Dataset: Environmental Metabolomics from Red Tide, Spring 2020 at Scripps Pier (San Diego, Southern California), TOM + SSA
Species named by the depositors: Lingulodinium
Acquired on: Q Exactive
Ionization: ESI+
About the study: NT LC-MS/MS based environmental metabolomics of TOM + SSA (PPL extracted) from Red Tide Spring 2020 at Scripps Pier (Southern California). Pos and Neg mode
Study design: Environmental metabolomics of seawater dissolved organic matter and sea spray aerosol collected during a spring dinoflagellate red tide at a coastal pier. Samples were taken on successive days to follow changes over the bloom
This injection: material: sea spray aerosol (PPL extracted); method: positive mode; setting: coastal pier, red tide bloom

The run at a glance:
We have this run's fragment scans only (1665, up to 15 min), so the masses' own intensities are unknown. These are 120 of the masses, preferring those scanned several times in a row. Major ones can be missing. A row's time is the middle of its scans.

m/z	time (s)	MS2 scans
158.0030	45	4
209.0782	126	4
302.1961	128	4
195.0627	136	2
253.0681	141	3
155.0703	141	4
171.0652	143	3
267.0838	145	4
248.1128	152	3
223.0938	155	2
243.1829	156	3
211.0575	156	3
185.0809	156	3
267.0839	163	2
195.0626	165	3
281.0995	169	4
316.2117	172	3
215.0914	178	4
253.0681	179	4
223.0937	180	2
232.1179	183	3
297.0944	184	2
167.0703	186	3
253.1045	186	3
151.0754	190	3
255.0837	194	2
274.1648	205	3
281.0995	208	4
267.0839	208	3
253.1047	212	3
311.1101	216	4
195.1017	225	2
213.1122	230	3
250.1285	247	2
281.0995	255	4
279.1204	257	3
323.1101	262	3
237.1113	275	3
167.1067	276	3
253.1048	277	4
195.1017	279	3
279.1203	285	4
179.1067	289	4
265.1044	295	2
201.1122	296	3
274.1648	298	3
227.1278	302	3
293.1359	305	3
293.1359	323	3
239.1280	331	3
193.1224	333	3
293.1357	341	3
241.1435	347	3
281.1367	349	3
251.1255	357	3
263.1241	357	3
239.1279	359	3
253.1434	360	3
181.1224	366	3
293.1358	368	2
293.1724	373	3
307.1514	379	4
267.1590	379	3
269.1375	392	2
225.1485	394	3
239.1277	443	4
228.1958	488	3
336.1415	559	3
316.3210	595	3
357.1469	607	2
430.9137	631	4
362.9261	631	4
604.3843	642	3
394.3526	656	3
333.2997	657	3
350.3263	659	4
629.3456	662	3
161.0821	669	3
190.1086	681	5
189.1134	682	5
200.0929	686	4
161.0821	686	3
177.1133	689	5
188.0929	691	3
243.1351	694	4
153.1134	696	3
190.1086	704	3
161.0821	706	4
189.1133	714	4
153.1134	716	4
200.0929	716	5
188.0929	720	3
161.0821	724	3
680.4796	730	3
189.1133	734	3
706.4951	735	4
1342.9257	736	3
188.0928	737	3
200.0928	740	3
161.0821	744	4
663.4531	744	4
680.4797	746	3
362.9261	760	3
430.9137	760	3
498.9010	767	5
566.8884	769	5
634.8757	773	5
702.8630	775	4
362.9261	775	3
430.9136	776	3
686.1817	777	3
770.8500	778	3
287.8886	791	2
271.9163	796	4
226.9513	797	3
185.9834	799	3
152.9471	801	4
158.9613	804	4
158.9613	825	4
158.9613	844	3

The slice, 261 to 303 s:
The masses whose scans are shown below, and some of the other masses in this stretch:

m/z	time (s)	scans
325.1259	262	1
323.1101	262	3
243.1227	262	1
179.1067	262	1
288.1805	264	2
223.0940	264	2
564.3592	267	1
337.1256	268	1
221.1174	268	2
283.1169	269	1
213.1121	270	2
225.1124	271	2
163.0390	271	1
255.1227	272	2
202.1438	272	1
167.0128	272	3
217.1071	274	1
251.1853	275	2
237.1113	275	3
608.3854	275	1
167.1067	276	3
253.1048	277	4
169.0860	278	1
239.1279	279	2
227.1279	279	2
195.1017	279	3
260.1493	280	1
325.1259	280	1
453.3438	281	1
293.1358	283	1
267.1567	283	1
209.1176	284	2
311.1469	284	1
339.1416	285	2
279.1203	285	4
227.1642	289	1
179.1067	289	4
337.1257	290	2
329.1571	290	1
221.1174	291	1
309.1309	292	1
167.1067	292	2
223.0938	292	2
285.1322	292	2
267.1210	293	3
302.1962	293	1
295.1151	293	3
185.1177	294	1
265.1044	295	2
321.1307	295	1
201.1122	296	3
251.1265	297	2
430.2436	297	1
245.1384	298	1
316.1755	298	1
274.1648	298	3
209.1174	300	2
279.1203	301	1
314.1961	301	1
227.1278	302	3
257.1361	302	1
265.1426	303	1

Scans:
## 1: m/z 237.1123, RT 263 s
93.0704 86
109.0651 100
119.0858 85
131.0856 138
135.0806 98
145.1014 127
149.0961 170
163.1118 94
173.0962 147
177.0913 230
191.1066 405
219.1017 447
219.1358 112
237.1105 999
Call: Level 3: related to the [M+H-H2O]+ ion of artemisinin, CC1CCC2C(C)C(=O)OC3OC4(C)CCC1C32OO4, with -C2H4 (-28.0313 Da). (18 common, 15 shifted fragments) That gives C13H17O4+. The scaffold is a hypothesis.
Fragment ions: 237.1105 = C13H17O4+ precursor | 219.1017 = C13H15O3+ | 191.1066 = C12H15O2+ | 177.0913 = C11H13O2+ | 173.0962 = C12H13O+ | 163.1118 = C11H15O+ | 149.0961 = C10H13O+ | 145.1014 = C11H13+ | 135.0806 = C9H11O+ | 131.0856 = C10H11+ | 119.0858 = C9H11+ | 109.0651 = C7H9O+ | 93.0704 = C7H9+

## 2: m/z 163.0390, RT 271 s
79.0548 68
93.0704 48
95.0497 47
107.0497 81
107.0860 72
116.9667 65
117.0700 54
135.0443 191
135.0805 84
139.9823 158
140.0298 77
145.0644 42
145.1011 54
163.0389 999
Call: Best ion formula, uncertain: C9H7O3+. This spectrum alone may not be enough to confirm it.

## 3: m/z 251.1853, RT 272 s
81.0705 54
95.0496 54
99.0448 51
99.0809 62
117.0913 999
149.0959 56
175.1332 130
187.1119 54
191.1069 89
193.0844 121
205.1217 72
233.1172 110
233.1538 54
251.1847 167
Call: Likely formula C12H26O5 ([M+H]+, ion C12H27O5+). (p = 0.97). Class: Organooxygen compounds.
Fragment ions: 251.1847 = C12H27O5+ precursor | 175.1332 = C9H19O3+ | 149.0959 = C10H13O+ | 117.0913 = C6H13O2+ | 99.0809 = C6H11O+ | 99.0448 = C5H7O2+ | 95.0496 = C6H7O+ | 81.0705 = C6H9+
Structure candidates for C12H26O5 [M+H]+, most likely first: Tetrapropylene glycol, CC(O)COC(C)COC(C)COC(C)CO 0.16 | 3-[3-[3-(3-hydroxypropoxy)propoxy]propoxy]propan-1-ol, OCCCOCCCOCCCOCCCO 0.07 | CC(O)COC(C)COCC(C)OCC(C)O 0.06 | CC(O)COCC(C)OC(C)COCC(C)O 0.04 | not listed 0.67

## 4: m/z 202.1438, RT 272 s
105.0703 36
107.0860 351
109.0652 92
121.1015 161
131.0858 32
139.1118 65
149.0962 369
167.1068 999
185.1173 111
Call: Likely formula C10H16O3 ([M+NH4]+, ion C10H20NO3+). (p = 0.99).
Fragment ions: 185.1173 = C10H17O3+ | 167.1068 = C10H15O2+ | 149.0962 = C10H13O+ | 139.1118 = C9H15O+ | 121.1015 = C9H13+ | 109.0652 = C7H9O+ | 107.0860 = C8H11+
Structure candidates for C10H16O3 [M+NH4]+, most likely first: CC(=O)CCCCC1CCC(=O)O1 (in silico) 0.17 | CC(=O)CCC1CC(=O)OC1(C)C 0.03 | 6,6-dimethyl-5-(2-oxopropyl)oxan-2-one, CC(=O)CC1CCC(=O)OC1(C)C 0.03 | not listed 0.77

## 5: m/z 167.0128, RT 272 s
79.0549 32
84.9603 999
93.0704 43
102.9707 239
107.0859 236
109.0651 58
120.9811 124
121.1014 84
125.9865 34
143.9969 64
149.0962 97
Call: Likely inorganic or metal-containing ion. A better scan would help confirm this. (p = 0.78)

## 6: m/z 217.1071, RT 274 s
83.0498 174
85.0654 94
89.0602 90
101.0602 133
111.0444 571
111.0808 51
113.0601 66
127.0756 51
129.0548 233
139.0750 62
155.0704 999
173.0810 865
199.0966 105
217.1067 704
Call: Composition C10H17O5+; not identified further. (p = 0.99).
Fragment ions: 217.1067 = C10H17O5+ precursor | 199.0966 = C10H15O4+ | 173.0810 = C8H13O4+ | 155.0704 = C8H11O3+ | 139.0750 = C8H11O2+ | 129.0548 = C6H9O3+ | 127.0756 = C7H11O2+ | 113.0601 = C6H9O2+ | 111.0808 = C7H11O+ | 111.0444 = C6H7O2+ | 101.0602 = C5H9O2+ | 89.0602 = C4H9O2+ | 85.0654 = C5H9O+ | 83.0498 = C5H7O+

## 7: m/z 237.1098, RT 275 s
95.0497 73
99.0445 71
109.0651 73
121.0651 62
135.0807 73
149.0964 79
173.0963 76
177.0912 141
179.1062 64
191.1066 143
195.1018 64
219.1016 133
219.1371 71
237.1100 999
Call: Best ion formula, uncertain: C11H18NaO4+. (p = 0.55).
Fragment ions: 237.1100 = C11H18NaO4+ precursor | 195.1018 = C11H15O3+ | 179.1062 = C11H15O2+ | 177.0912 = C11H13O2+ | 149.0964 = C10H13O+ | 135.0807 = C9H11O+ | 121.0651 = C8H9O+ | 109.0651 = C7H9O+ | 99.0445 = C5H7O2+ | 95.0497 = C6H7O+

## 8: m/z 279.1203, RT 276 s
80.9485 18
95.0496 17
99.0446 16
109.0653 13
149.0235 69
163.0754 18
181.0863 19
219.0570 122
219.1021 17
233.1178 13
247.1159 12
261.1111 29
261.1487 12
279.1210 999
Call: Best ion formula, uncertain: C13H20NaO5+. (p = 0.51).
Fragment ions: 279.1210 = C13H20NaO5+ precursor | 261.1111 = C13H18NaO4+ | 219.1021 = C13H15O3+ | 181.0863 = C10H13O3+ | 163.0754 = C10H11O2+ | 149.0235 = C8H5O3+ | 109.0653 = C7H9O+ | 99.0446 = C5H7O2+ | 95.0496 = C6H7O+

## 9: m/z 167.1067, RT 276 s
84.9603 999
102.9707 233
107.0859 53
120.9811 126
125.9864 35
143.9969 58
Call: Best ion formula, uncertain: C10H15O2+. Some main peaks are unassigned, so the spectrum may be mixed.

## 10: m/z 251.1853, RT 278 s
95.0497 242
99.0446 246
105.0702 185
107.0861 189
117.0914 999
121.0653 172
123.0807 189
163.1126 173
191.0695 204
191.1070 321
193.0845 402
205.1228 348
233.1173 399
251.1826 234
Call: Likely formula C12H26O5 ([M+H]+, ion C12H27O5+). A better scan would help confirm this. (p = 0.93).
Fragment ions: 163.1126 = C11H15O+ | 123.0807 = C8H11O+ | 121.0653 = C8H9O+ | 117.0914 = C6H13O2+ | 107.0861 = C8H11+ | 105.0702 = C8H9+ | 99.0446 = C5H7O2+ | 95.0497 = C6H7O+
Structure candidates for C12H26O5 [M+H]+, most likely first: CC(O)COCC(C)OC(C)COCC(C)O 0.26 | Tetrapropylene glycol, CC(O)COC(C)COC(C)COC(C)CO 0.16 | CC(O)COC(C)COCC(C)OCC(C)O 0.15 | 1-[2-[2-(2-hydroxypropoxy)propoxy]propoxy]propan-2-ol, CC(O)COCC(C)OCC(C)OCC(C)O 0.08 | 3-[3-[3-(3-hydroxypropoxy)propoxy]propoxy]propan-1-ol, OCCCOCCCOCCCOCCCO 0.08 | not listed 0.27

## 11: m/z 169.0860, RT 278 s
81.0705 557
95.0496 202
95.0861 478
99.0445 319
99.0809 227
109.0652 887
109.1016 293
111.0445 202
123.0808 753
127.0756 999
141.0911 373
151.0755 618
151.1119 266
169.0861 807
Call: Composition C9H13O3+; not identified further. A better scan would help confirm this. (p = 0.98).
Fragment ions: 169.0861 = C9H13O3+ precursor | 151.0755 = C9H11O2+ | 141.0911 = C8H13O2+ | 127.0756 = C7H11O2+ | 123.0808 = C8H11O+ | 111.0445 = C6H7O2+ | 109.0652 = C7H9O+ | 99.0809 = C6H11O+ | 99.0445 = C5H7O2+ | 95.0861 = C7H11+ | 95.0496 = C6H7O+ | 81.0705 = C6H9+
Structure candidates for C9H12O3 [M+H]+, most likely first: 3-methyl-2-(3-oxobutyl)-2H-furan-5-one, CC(=O)CCC1OC(=O)C=C1C 0.17 | Epoxyoxophorone, CC1(C)CC(=O)C2OC2(C)C1=O 0.04 | 2-(3-oxobutyl)cyclopentane-1,3-dione, CC(=O)CCC1C(=O)CCC1=O 0.03 | not listed 0.76

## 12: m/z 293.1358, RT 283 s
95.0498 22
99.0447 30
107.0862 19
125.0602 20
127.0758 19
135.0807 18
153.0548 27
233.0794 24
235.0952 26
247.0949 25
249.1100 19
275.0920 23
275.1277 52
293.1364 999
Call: Likely formula C14H22O5 ([M+Na]+, ion C14H22NaO5+). (p = 0.85).
Fragment ions: 293.1364 = C14H22NaO5+ precursor | 249.1100 = C12H18NaO4+ | 247.0949 = C12H16NaO4+ | 235.0952 = C11H16NaO4+ | 233.0794 = C11H14NaO4+ | 153.0548 = C8H9O3+ | 135.0807 = C9H11O+ | 127.0758 = C7H11O2+ | 125.0602 = C7H9O2+ | 107.0862 = C8H11+ | 99.0447 = C5H7O2+ | 95.0498 = C6H7O+

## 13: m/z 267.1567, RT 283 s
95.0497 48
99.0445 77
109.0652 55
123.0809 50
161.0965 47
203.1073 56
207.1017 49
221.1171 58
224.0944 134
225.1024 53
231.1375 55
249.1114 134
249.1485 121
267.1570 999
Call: Best ion formula, uncertain: C13H24NaO4+. This spectrum alone may not be enough to confirm it. (p = 0.77).
Fragment ions: 267.1570 = C13H24NaO4+ precursor | 161.0965 = C11H13O+ | 123.0809 = C8H11O+ | 109.0652 = C7H9O+ | 99.0445 = C5H7O2+ | 95.0497 = C6H7O+
Structure candidates for C13H24O4 [M+Na]+, most likely first: Brassylic acid, O=C(O)CCCCCCCCCCCC(=O)O 0.26 | CC(C)C(O)C1(C)CCC(C(=O)O)C(C)(C)O1 0.04 | not listed 0.70

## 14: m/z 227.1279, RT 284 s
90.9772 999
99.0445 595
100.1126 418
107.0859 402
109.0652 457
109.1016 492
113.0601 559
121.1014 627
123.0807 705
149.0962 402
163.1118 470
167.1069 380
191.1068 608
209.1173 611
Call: Likely formula C12H18O4 ([M+H]+, ion C12H19O4+). (p = 0.81).
Fragment ions: 209.1173 = C12H17O3+ | 191.1068 = C12H15O2+ | 167.1069 = C10H15O2+ | 163.1118 = C11H15O+ | 149.0962 = C10H13O+ | 123.0807 = C8H11O+ | 121.1014 = C9H13+ | 113.0601 = C6H9O2+ | 109.1016 = C8H13+ | 109.0652 = C7H9O+ | 107.0859 = C8H11+ | 99.0445 = C5H7O2+

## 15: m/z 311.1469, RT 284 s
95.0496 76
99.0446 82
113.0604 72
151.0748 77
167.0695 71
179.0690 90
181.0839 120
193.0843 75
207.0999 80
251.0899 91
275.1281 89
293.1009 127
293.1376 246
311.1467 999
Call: Best ion formula, uncertain: C14H24NaO6+. A better scan would help confirm this. (p = 0.81).
Fragment ions: 311.1467 = C14H24NaO6+ precursor | 293.1376 = C14H22NaO5+ | 251.0899 = C11H16NaO5+ | 207.0999 = C10H16NaO3+ | 193.0843 = C9H14NaO3+ | 181.0839 = C8H14NaO3+ | 179.0690 = C8H12NaO3+ | 113.0604 = C6H9O2+ | 99.0446 = C5H7O2+ | 95.0496 = C6H7O+

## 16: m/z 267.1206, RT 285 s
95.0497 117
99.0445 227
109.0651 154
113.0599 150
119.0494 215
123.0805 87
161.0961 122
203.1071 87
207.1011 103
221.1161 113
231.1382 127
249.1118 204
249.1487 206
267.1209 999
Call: Likely formula C12H20O5 ([M+Na]+, ion C12H20NaO5+). A better scan would help confirm this. (p = 0.74).
Fragment ions: 267.1209 = C12H20NaO5+ precursor | 221.1161 = C11H18NaO3+ | 161.0961 = C11H13O+ | 123.0805 = C8H11O+ | 119.0494 = C8H7O+ | 113.0599 = C6H9O2+ | 109.0651 = C7H9O+ | 99.0445 = C5H7O2+ | 95.0497 = C6H7O+

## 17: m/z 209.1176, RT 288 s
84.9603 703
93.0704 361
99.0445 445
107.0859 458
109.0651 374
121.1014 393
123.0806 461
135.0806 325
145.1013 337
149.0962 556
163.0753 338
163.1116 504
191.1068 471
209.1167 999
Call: Composition C12H17O3+; not identified further. (p = 1.00).
Fragment ions: 209.1167 = C12H17O3+ precursor | 191.1068 = C12H15O2+ | 163.1116 = C11H15O+ | 163.0753 = C10H11O2+ | 149.0962 = C10H13O+ | 145.1013 = C11H13+ | 135.0806 = C9H11O+ | 123.0806 = C8H11O+ | 121.1014 = C9H13+ | 109.0651 = C7H9O+ | 107.0859 = C8H11+ | 99.0445 = C5H7O2+ | 93.0704 = C7H9+

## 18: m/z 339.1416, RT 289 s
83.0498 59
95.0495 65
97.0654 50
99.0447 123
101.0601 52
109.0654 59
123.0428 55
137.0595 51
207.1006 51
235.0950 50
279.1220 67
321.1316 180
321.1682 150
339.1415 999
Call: Best ion formula, uncertain: C15H24NaO7+. (p = 0.84).
Fragment ions: 339.1415 = C15H24NaO7+ precursor | 321.1316 = C15H22NaO6+ | 279.1220 = C13H20NaO5+ | 235.0950 = C11H16NaO4+ | 207.1006 = C10H16NaO3+ | 137.0595 = C8H9O2+ | 123.0428 = C5H8NaO2+ | 109.0654 = C7H9O+ | 101.0601 = C5H9O2+ | 99.0447 = C5H7O2+ | 97.0654 = C6H9O+ | 95.0495 = C6H7O+ | 83.0498 = C5H7O+

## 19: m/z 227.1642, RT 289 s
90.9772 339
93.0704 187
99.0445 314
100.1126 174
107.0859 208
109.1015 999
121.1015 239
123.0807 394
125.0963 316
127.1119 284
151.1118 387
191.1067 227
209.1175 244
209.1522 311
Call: Likely formula C13H22O3 ([M+H]+, ion C13H23O3+). (p = 0.86).
Fragment ions: 151.1118 = C10H15O+ | 127.1119 = C8H15O+ | 125.0963 = C8H13O+ | 123.0807 = C8H11O+ | 121.1015 = C9H13+ | 109.1015 = C8H13+ | 107.0859 = C8H11+ | 99.0445 = C5H7O2+ | 93.0704 = C7H9+
Structure candidates for C13H22O3 [M+H]+, most likely first: 6,6-dimethyl-2,5,10-undecanetrione, CC(=O)CCCC(C)(C)C(=O)CCC(C)=O 0.19 | not listed 0.81

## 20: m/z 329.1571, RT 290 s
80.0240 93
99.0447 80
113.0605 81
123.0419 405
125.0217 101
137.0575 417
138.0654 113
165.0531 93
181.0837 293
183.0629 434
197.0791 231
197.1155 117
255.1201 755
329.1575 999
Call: Likely formula C14H26O7 ([M+Na]+, ion C14H26NaO7+). (p = 0.79).
Fragment ions: 329.1575 = C14H26NaO7+ precursor | 255.1201 = C11H20NaO5+ | 197.1155 = C9H18NaO3+ | 197.0791 = C8H14NaO4+ | 183.0629 = C7H12NaO4+ | 181.0837 = C8H14NaO3+ | 165.0531 = C7H10NaO3+ | 137.0575 = C6H10NaO2+ | 125.0217 = C4H6NaO3+ | 123.0419 = C5H8NaO2+ | 113.0605 = C6H9O2+ | 99.0447 = C5H7O2+

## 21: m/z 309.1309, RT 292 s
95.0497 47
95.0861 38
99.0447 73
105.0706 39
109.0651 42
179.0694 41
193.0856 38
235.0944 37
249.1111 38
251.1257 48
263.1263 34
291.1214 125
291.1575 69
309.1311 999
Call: Best ion formula, uncertain: C14H22NaO6+. (p = 0.68).
Fragment ions: 309.1311 = C14H22NaO6+ precursor | 291.1214 = C14H20NaO5+ | 263.1263 = C13H20NaO4+ | 251.1257 = C12H20NaO4+ | 249.1111 = C12H18NaO4+ | 235.0944 = C11H16NaO4+ | 193.0856 = C11H13O3+ | 179.0694 = C8H12NaO3+ | 109.0651 = C7H9O+ | 105.0706 = C8H9+ | 99.0447 = C5H7O2+ | 95.0861 = C7H11+ | 95.0497 = C6H7O+

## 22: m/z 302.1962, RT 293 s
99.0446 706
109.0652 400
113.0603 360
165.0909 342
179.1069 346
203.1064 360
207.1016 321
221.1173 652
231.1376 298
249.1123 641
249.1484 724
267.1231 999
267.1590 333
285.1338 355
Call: Likely formula C15H24O5 ([M+NH4]+, ion C15H28NO5+). (p = 0.84).
Fragment ions: 267.1590 = C15H23O4+ | 249.1484 = C15H21O3+ | 221.1173 = C13H17O3+ | 207.1016 = C12H15O3+ | 203.1064 = C13H15O2+ | 165.0909 = C10H13O2+ | 113.0603 = C6H9O2+ | 109.0652 = C7H9O+ | 99.0446 = C5H7O2+

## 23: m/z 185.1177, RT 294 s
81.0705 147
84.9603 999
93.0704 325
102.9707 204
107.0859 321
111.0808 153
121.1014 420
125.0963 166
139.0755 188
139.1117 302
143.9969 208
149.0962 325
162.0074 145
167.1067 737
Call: Likely formula C10H16O3 ([M+H]+, ion C10H17O3+). (p = 0.85).
Fragment ions: 167.1067 = C10H15O2+ | 149.0962 = C10H13O+ | 139.1117 = C9H15O+ | 139.0755 = C8H11O2+ | 125.0963 = C8H13O+ | 121.1014 = C9H13+ | 111.0808 = C7H11O+ | 107.0859 = C8H11+ | 93.0704 = C7H9+ | 81.0705 = C6H9+
Structure candidates for C10H16O3 [M+H]+, most likely first: CC(=O)CCCCC1CCC(=O)O1 (in silico) 0.08 | 3-isopropenyl-6-oxoheptanoic acid, C=C(C)C(CCC(C)=O)CC(=O)O 0.08 | not listed 0.84

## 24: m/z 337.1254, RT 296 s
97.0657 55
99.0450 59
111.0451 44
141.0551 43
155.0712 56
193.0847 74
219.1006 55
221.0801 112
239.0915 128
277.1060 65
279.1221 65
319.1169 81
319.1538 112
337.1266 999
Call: Best ion formula, uncertain: C15H22NaO7+. This ion alone may not settle the call. (p = 0.85).
Fragment ions: 337.1266 = C15H22NaO7+ precursor | 319.1169 = C15H20NaO6+ | 279.1221 = C13H20NaO5+ | 277.1060 = C13H18NaO5+ | 239.0915 = C12H15O5+ | 221.0801 = C10H14NaO4+ | 219.1006 = C11H16NaO3+ | 193.0847 = C9H14NaO3+ | 155.0712 = C8H11O3+ | 141.0551 = C7H9O3+ | 111.0451 = C6H7O2+ | 99.0450 = C5H7O2+ | 97.0657 = C6H9O+

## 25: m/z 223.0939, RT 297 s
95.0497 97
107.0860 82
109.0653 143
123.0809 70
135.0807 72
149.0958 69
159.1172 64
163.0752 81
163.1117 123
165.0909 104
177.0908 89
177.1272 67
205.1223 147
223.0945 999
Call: Likely formula C10H16O4 ([M+Na]+, ion C10H16NaO4+). (p = 0.81).
Fragment ions: 223.0945 = C10H16NaO4+ precursor | 165.0909 = C10H13O2+ | 163.0752 = C10H11O2+ | 149.0958 = C10H13O+ | 135.0807 = C9H11O+ | 123.0809 = C8H11O+ | 109.0653 = C7H9O+ | 107.0860 = C8H11+ | 95.0497 = C6H7O+

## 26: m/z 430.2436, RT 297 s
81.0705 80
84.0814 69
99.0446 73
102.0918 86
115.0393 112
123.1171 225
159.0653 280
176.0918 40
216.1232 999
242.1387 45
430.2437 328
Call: [M+H]+ of C21H35NO8, probably COC(=O)CCC(=O)OCCN1C(C)(C)CC(OC(=O)CCC(=O)OC)CC1(C)C. (p = 0.78).
Fragment ions: 430.2437 = C21H36NO8+ precursor | 242.1387 = C12H20NO4+ | 216.1232 = C10H18NO4+ | 159.0653 = C7H11O4+ (*CCOC(=O)CCC(=O)OC) | 123.1171 = C9H15+ | 115.0393 = C5H7O3+ (*C(=O)CCC(=O)OC) | 102.0918 = C5H12NO+ | 99.0446 = C5H7O2+ | 84.0814 = C5H10N+ tetrahydropyridinium (piperidine type) | 81.0705 = C6H9+
Structure candidates for C21H35NO8 [M+H]+, most likely first: COC(=O)CCC(=O)OCCN1C(C)(C)CC(OC(=O)CCC(=O)OC)CC1(C)C 0.78 | not listed 0.22

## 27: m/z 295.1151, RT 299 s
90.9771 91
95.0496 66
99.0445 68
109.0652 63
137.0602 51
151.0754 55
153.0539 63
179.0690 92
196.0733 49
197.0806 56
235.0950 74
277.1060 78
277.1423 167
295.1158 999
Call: Best ion formula, uncertain: C13H20NaO6+. (p = 0.65).
Fragment ions: 295.1158 = C13H20NaO6+ precursor | 277.1060 = C13H18NaO5+ | 235.0950 = C11H16NaO4+ | 197.0806 = C10H13O4+ | 196.0733 = C10H12O4+• | 179.0690 = C8H12NaO3+ | 151.0754 = C9H11O2+ | 137.0602 = C8H9O2+ | 109.0652 = C7H9O+ | 99.0445 = C5H7O2+ | 95.0496 = C6H7O+

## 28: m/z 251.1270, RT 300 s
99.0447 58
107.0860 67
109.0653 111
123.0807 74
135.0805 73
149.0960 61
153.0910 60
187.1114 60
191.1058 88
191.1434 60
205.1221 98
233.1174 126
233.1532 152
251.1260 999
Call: Mass differences fit H2O to 233.1174, CH2O2 to 205.1221, C2H4O2 to 191.1058, CH2O2 + H2O to 187.1114. Fragments with one fitting formula: 123.0807 C8H11O+, 109.0653 C7H9O+, 107.0860 C8H11+, 99.0447 C5H7O2+. Formula: undetermined. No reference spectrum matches.

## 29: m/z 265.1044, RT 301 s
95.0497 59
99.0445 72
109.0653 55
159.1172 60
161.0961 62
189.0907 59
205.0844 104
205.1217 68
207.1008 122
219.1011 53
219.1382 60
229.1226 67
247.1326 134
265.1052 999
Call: Best ion formula, uncertain: C12H18NaO5+. (p = 0.84).
Fragment ions: 265.1052 = C12H18NaO5+ precursor | 207.1008 = C10H16NaO3+ | 205.0844 = C10H14NaO3+ | 189.0907 = C12H13O2+ | 161.0961 = C11H13O+ | 109.0653 = C7H9O+ | 99.0445 = C5H7O2+ | 95.0497 = C6H7O+

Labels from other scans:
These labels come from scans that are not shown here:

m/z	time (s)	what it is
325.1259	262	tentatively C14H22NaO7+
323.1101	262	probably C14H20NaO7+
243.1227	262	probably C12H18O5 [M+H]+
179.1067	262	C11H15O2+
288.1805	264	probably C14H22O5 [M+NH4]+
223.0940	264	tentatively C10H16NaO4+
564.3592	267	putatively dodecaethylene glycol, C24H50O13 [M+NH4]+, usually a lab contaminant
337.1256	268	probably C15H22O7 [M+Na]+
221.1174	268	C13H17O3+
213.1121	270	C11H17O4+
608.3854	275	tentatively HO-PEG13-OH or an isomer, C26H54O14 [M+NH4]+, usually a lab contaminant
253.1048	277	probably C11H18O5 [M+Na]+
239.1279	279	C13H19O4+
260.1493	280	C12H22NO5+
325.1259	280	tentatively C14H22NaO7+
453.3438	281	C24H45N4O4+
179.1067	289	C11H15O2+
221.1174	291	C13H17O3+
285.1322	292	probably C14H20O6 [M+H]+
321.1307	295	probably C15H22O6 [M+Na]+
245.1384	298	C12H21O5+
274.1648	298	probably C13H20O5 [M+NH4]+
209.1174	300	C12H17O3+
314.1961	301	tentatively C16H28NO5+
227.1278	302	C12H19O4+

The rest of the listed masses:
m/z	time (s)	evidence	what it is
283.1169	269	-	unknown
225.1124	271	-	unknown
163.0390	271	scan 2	tentatively C9H7O3+
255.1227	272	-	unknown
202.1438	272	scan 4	probably C10H16O3 [M+NH4]+
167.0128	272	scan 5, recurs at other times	probably an inorganic or metal-containing ion (perhaps background, or a peak's tail)
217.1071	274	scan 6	C10H17O5+
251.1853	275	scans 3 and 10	probably C12H26O5 [M+H]+
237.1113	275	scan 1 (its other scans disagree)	C13H17O4+
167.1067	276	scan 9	tentatively C10H15O2+ (the spectrum may be mixed)
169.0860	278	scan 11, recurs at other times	probably C9H13O3+ (perhaps background, or a peak's tail)
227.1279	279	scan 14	probably C12H18O4 [M+H]+
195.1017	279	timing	probably [M+H-2H2O]+ of the molecule that gives 253.1048 (C11H18O5)
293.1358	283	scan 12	probably C14H22O5 [M+Na]+
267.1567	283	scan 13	tentatively C13H24NaO4+
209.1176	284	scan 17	C12H17O3+
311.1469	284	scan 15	tentatively C14H24NaO6+
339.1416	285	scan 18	tentatively C15H24NaO7+
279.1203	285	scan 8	tentatively C13H20NaO5+
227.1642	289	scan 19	probably C13H22O3 [M+H]+
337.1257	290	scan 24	tentatively C15H22NaO7+
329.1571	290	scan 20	probably C14H26O7 [M+Na]+
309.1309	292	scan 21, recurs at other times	tentatively C14H22NaO6+ (perhaps background, or a peak's tail)
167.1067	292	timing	probably [M+H-H2O]+ of the molecule that gives 185.1177 (C10H16O3)
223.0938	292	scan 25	probably C10H16O4 [M+Na]+
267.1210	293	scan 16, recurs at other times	probably C12H20O5 [M+Na]+ (perhaps background, or a peak's tail)
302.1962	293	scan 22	probably C15H24O5 [M+NH4]+
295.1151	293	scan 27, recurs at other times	tentatively C13H20NaO6+ (perhaps background, or a peak's tail)
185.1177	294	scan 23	probably C10H16O3 [M+H]+
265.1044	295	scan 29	tentatively C12H18NaO5+
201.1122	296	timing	probably [M+H]+ of the molecule that gives 223.0938 (C10H16O4)
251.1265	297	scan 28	unknown
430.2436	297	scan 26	likely COC(=O)CCC(=O)OCCN1C(C)(C)CC(OC(=O)CCC(=O)OC)CC1(C)C, C21H35NO8 [M+H]+, usually a lab contaminant
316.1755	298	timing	probably [M+NH4]+ of the molecule that gives 321.1307 (C15H22O6)
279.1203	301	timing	probably [M+Na]+ of the molecule that gives 274.1648 (C13H20O5)
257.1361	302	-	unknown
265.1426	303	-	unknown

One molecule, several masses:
- At 277 s, 2 masses probably come from one molecule, C11H18O5: 253.1048 [M+Na]+ and 195.1017 [M+H-2H2O]+.
- At 292 s, 2 masses probably come from one molecule, C10H16O4: 223.0938 [M+Na]+ and 201.1122 [M+H]+.
- At 294 s, 2 masses probably come from one molecule, C10H16O3: 185.1177 [M+H]+ and 167.1067 [M+H-H2O]+.
- At 295 s, 2 masses probably come from one molecule, C15H22O6: 321.1307 [M+Na]+ and 316.1755 [M+NH4]+.
- At 298 s, 2 masses probably come from one molecule, C13H20O5: 274.1648 [M+NH4]+ and 279.1203 [M+Na]+.